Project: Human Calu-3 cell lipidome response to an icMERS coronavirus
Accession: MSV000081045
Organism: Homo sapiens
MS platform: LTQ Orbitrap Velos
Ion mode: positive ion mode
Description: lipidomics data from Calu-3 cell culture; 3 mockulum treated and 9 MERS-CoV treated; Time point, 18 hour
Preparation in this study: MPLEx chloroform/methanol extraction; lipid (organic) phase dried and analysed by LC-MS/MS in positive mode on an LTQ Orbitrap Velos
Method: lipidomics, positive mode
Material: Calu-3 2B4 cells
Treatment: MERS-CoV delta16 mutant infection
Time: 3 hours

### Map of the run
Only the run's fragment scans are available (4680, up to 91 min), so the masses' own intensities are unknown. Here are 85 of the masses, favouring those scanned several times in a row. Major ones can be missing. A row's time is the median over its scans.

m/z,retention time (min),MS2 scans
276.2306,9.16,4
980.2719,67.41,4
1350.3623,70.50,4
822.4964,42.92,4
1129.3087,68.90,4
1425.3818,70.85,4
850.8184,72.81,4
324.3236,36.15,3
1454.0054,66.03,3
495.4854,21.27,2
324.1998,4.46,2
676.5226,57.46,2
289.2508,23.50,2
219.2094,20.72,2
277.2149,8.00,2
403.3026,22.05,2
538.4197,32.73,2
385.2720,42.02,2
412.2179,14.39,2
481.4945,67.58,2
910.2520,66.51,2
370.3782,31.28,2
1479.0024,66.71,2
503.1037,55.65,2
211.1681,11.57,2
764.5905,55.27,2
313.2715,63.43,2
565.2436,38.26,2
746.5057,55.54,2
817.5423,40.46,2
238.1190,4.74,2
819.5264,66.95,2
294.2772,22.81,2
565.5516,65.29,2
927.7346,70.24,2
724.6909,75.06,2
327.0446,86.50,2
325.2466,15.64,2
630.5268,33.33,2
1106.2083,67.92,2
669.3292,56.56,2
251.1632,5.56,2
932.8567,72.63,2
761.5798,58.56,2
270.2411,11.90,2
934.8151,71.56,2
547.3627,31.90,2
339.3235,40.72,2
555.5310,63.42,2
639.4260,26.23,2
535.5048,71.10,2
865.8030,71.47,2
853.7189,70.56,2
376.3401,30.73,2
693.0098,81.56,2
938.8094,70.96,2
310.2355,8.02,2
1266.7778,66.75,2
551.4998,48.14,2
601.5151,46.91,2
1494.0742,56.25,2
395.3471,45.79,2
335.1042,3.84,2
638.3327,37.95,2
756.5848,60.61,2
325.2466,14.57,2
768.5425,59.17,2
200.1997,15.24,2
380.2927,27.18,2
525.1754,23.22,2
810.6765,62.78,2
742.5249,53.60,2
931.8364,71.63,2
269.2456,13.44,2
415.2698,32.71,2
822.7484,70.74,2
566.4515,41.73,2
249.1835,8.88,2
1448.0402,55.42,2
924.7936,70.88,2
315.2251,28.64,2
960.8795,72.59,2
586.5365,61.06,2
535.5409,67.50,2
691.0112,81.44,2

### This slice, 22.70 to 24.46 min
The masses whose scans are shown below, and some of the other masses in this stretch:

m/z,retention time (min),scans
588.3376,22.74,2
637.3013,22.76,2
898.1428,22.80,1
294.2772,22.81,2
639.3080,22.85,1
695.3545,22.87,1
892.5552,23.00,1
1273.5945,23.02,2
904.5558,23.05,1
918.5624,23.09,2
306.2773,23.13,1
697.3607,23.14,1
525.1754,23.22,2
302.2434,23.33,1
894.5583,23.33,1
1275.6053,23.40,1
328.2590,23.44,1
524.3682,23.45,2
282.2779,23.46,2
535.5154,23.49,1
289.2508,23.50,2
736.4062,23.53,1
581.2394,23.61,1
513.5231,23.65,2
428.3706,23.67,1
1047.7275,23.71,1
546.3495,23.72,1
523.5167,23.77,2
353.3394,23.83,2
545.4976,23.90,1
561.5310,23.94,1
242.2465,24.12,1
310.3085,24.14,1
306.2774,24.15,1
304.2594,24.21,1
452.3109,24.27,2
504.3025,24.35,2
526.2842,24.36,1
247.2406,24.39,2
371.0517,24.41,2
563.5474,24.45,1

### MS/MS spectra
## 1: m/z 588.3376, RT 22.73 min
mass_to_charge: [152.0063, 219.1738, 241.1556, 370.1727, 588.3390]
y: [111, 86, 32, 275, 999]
[M+Na]+ of C33H47N3O5, probably CC(C)(C)c1cc(Cn2c(=O)[nH]c(=O)n(Cc3cc(C(C)(C)C)c(O)c(C(C)(C)C)c3)c2=O)cc(C(C)(C)C)c1O. Class: Benzene and substituted derivatives.
Candidates for C33H47N3O5 [M+Na]+, with the chance of each: 0.75 CC(C)(C)c1cc(Cn2c(=O)[nH]c(=O)n(Cc3cc(C(C)(C)C)c(O)c(C(C)(C)C)c3)c2=O)cc(C(C)(C)C)c1O | 0.25 something else
Peak formulas, by exact mass: m/z 588.3390 precursor | m/z 370.1727 C18H25N3NaO4+ | m/z 241.1556 C15H22NaO+ | m/z 219.1738 C15H23O+ | m/z 152.0063 C3H3N3NaO3+

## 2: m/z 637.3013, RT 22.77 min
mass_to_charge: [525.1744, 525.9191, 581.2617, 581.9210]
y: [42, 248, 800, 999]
Tentative composition C33H51O8P2+. Another ion of the same compound would help confirm this. Some main peaks are unassigned, so the spectrum may be mixed.

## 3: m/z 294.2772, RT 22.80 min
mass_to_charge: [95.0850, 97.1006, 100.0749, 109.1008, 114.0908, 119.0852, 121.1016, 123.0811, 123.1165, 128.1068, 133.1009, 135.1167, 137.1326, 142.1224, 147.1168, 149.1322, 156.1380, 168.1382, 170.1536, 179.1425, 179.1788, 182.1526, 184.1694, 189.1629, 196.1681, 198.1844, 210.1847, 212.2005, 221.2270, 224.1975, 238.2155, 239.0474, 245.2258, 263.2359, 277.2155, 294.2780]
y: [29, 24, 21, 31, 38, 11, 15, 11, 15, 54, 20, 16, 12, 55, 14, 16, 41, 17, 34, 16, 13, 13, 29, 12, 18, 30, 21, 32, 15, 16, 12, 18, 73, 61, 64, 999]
A weak lead: FA 18:2 amide of methylamine, C19H35NO, [M+H]+.
Peak formulas, by exact mass: m/z 294.2780 precursor | m/z 263.2359 C18H31O+ (CH5N lost) | m/z 245.2258 C18H29+ | m/z 238.2155 C15H28NO+ (C4H8 lost) | m/z 212.2005 C13H26NO+ (C6H10 lost) | m/z 210.1847 C13H24NO+ (C6H12 lost) | m/z 198.1844 C12H24NO+ (C7H12 lost) | m/z 196.1681 C12H22NO+ (C7H14 lost) | m/z 184.1694 C11H22NO+ | m/z 182.1526 C11H20NO+ | m/z 179.1788 C13H23+ | m/z 179.1425 C12H19O+ | m/z 170.1536 C10H20NO+ | m/z 168.1382 C10H18NO+ | m/z 156.1380 C9H18NO+ | m/z 149.1322 C11H17+ | m/z 147.1168 C11H15+ | m/z 142.1224 C8H16NO+ | m/z 137.1326 C10H17+ | m/z 135.1167 C10H15+ | m/z 133.1009 C10H13+ | m/z 128.1068 C7H14NO+ | m/z 123.1165 C9H15+ | m/z 123.0811 C8H11O+ | m/z 121.1016 C9H13+ | m/z 119.0852 C9H11+ | m/z 114.0908 C6H12NO+ | m/z 109.1008 C8H13+ | m/z 100.0749 C5H10NO+ | m/z 97.1006 C7H13+ | m/z 95.0850 C7H11+

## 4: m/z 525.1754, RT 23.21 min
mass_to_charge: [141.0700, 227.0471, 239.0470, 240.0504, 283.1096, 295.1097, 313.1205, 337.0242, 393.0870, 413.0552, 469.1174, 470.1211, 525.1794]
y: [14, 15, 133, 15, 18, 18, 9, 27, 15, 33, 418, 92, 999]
[M+H]+ of C29H24F4N2O3; best candidate, uncertain: Imlunestrant, Oc1ccc2c3c(cnc2c1)-c1ccc(C(F)(F)F)cc1OC3c1ccc(OCCN2CC(CF)C2)cc1. A better scan would help confirm this.
Candidates for C29H24F4N2O3 [M+H]+, with the chance of each: 0.54 Imlunestrant, Oc1ccc2c3c(cnc2c1)-c1ccc(C(F)(F)F)cc1OC3c1ccc(OCCN2CC(CF)C2)cc1 | 0.46 something else
Peak formulas, by exact mass: m/z 525.1794 precursor | m/z 469.1174 C25H17F4N2O3+ (C4H8 lost) | m/z 413.0552 C21H9F4N2O3+ | m/z 295.1097 C17H15F4+

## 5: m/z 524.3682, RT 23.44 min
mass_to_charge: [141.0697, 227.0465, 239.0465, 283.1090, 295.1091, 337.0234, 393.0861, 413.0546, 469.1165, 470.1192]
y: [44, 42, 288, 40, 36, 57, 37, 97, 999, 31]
Ion formula C26H55NO7P+; adduct and structure open. Some main peaks are unassigned, so the spectrum may be mixed.

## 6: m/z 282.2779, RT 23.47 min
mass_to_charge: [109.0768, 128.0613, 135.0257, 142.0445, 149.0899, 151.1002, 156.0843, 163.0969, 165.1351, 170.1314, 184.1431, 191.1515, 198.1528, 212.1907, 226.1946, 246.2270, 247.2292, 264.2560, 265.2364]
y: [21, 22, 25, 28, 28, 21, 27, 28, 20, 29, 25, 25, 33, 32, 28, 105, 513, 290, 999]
Ion formula C18H36NO+; adduct and structure open. A better scan would help confirm this. Some main peaks are unassigned, so the spectrum may be mixed.

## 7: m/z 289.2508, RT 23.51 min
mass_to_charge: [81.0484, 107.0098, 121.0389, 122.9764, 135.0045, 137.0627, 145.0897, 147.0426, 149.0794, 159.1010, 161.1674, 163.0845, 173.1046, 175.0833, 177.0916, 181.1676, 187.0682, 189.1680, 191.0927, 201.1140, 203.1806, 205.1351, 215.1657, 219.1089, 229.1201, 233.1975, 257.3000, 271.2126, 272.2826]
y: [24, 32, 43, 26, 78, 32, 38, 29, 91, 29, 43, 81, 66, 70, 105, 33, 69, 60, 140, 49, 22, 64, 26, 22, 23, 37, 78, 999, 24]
Tentative composition C20H33O+. Some main peaks are unassigned, so the spectrum may be mixed.

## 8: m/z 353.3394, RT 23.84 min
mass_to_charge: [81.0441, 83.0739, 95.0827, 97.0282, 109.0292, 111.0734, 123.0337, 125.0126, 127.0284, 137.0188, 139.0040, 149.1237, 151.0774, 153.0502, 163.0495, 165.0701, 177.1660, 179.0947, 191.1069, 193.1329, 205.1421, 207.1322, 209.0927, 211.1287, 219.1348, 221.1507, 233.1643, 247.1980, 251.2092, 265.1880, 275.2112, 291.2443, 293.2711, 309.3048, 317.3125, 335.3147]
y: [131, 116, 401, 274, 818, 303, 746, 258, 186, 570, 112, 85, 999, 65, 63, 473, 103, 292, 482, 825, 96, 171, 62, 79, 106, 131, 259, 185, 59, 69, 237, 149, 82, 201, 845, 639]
Ion formula C23H45O2+; adduct and structure open. A better scan would help confirm this. Some main peaks are unassigned, so the spectrum may be mixed.

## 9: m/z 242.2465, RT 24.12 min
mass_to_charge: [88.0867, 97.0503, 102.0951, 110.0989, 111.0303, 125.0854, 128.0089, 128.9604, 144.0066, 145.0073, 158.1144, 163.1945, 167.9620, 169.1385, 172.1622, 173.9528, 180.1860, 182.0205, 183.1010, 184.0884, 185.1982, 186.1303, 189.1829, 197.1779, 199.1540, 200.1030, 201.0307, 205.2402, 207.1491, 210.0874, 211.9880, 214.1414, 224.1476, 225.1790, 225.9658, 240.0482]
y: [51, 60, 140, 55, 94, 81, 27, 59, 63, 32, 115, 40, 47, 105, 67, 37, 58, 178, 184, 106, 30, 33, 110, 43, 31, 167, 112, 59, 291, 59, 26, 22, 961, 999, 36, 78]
Tentative composition C15H32NO+. A better scan would help confirm this. Some main peaks are unassigned, so the spectrum may be mixed.

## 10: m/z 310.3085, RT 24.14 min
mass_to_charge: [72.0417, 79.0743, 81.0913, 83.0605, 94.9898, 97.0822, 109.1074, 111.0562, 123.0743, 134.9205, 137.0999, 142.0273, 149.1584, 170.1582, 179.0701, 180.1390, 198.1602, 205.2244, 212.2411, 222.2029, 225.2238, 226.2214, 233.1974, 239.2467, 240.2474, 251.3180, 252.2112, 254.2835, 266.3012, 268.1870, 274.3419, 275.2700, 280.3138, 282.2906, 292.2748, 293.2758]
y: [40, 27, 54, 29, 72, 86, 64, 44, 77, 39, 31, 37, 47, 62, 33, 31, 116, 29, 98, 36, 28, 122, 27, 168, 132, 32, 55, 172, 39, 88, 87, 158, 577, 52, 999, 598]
Tentative composition C20H40NO+.

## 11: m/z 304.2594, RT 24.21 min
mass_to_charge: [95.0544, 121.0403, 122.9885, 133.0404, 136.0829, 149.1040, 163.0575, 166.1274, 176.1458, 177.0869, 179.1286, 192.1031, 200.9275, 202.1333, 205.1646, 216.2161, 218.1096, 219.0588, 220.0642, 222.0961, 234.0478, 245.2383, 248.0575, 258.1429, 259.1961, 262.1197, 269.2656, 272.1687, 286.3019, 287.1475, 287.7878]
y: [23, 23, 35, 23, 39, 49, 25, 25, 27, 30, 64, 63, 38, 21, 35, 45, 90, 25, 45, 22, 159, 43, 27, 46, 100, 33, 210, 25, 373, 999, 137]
Tentative composition C18H35NNaO+. Another ion of the same compound would help confirm this. Some main peaks are unassigned, so the spectrum may be mixed.

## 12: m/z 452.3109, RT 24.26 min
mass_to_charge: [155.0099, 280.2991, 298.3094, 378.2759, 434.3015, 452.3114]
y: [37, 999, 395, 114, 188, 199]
A weak lead: LPE O-17:1, C22H46NO6P, [M+H]+.
Peak formulas, by exact mass: m/z 452.3114 precursor | m/z 434.3015 C22H45NO5P+ (H2O lost) | m/z 378.2759 C19H41NO4P+ (C3H6O2 lost) | m/z 298.3094 C19H40NO+ | m/z 280.2991 C19H38N+

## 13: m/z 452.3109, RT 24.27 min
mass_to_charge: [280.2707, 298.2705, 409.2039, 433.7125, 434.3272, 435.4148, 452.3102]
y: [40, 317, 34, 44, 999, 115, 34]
Ion formula C22H47NO6P+; adduct and structure open. A better scan would help confirm this. Some main peaks are unassigned, so the spectrum may be mixed.

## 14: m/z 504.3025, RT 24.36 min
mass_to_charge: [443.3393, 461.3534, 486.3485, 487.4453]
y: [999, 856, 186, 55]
Ion formula C23H48NNaO7P+; adduct and structure open. A better scan would help confirm this. Some main peaks are unassigned, so the spectrum may be mixed.

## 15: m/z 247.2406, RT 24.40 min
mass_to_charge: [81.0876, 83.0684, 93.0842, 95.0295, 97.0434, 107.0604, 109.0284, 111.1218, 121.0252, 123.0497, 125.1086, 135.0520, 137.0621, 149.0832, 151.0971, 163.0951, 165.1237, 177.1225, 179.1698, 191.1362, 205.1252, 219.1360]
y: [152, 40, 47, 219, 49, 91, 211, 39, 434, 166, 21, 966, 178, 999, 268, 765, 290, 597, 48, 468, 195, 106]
Ion formula C18H31+; adduct and structure open. A better scan would help confirm this. Some main peaks are unassigned, so the spectrum may be mixed.

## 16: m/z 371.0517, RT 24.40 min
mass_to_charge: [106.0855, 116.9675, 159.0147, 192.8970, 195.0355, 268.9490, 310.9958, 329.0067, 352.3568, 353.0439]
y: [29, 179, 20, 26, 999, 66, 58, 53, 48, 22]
Reads as metal adduct ion.

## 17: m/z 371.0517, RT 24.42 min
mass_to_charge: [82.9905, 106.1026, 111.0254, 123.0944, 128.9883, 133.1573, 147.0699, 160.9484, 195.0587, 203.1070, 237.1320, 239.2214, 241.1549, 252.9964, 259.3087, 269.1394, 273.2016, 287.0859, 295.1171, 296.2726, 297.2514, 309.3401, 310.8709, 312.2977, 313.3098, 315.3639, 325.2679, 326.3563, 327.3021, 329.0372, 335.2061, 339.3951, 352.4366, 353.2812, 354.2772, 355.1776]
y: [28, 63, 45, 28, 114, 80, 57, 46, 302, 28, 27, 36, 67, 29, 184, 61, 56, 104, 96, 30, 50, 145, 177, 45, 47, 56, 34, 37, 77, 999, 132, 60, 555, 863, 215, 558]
Reads as metal adduct ion. A better scan would help confirm this.

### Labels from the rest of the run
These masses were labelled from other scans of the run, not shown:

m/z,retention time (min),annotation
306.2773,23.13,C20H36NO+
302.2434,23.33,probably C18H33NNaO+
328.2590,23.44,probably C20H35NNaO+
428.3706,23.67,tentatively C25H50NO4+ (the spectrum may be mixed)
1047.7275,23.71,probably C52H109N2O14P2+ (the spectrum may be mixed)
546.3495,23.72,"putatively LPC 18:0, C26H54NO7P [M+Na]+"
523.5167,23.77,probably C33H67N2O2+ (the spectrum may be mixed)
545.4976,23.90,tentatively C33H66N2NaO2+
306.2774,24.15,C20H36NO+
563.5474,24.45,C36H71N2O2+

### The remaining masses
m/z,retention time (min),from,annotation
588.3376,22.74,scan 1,"likely CC(C)(C)c1cc(Cn2c(=O)[nH]c(=O)n(Cc3cc(C(C)(C)C)c(O)c(C(C)(C)C)c3)c2=O)cc(C(C)(C)C)c1O, C33H47N3O5 [M+Na]+, usually a lab contaminant"
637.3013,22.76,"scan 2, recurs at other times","tentatively C33H51O8P2+ (the spectrum may be mixed) (perhaps background, or a peak's tail)"
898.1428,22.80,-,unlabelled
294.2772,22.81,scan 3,"tentatively FA 18:2 amide of methylamine, C19H35NO [M+H]+"
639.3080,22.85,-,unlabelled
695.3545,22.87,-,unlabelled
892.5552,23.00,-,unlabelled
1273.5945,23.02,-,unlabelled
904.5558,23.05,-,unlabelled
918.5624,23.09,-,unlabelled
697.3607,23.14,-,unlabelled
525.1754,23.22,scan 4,"tentatively Imlunestrant, C29H24F4N2O3 [M+H]+"
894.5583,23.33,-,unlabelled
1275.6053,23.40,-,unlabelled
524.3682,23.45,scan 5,probably C26H55NO7P+ (the spectrum may be mixed)
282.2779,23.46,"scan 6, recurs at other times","probably C18H36NO+ (the spectrum may be mixed) (perhaps background, or a peak's tail)"
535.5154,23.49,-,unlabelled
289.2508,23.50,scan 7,tentatively C20H33O+ (the spectrum may be mixed)
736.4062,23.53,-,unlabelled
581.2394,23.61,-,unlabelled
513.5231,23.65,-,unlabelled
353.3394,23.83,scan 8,probably C23H45O2+ (the spectrum may be mixed)
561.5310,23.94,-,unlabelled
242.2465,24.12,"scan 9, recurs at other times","tentatively C15H32NO+ (the spectrum may be mixed) (perhaps background, or a peak's tail)"
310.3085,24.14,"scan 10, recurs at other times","tentatively C20H40NO+ (perhaps background, or a peak's tail)"
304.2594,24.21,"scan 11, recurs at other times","tentatively C18H35NNaO+ (the spectrum may be mixed) (perhaps background, or a peak's tail)"
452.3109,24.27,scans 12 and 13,"tentatively LPE O-17:1, C22H46NO6P [M+H]+"
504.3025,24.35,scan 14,probably C23H48NNaO7P+ (the spectrum may be mixed)
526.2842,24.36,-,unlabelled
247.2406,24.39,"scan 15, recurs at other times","probably C18H31+ (the spectrum may be mixed) (perhaps background, or a peak's tail)"
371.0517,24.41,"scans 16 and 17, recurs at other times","probably a metal adduct ion (perhaps background, or a peak's tail)"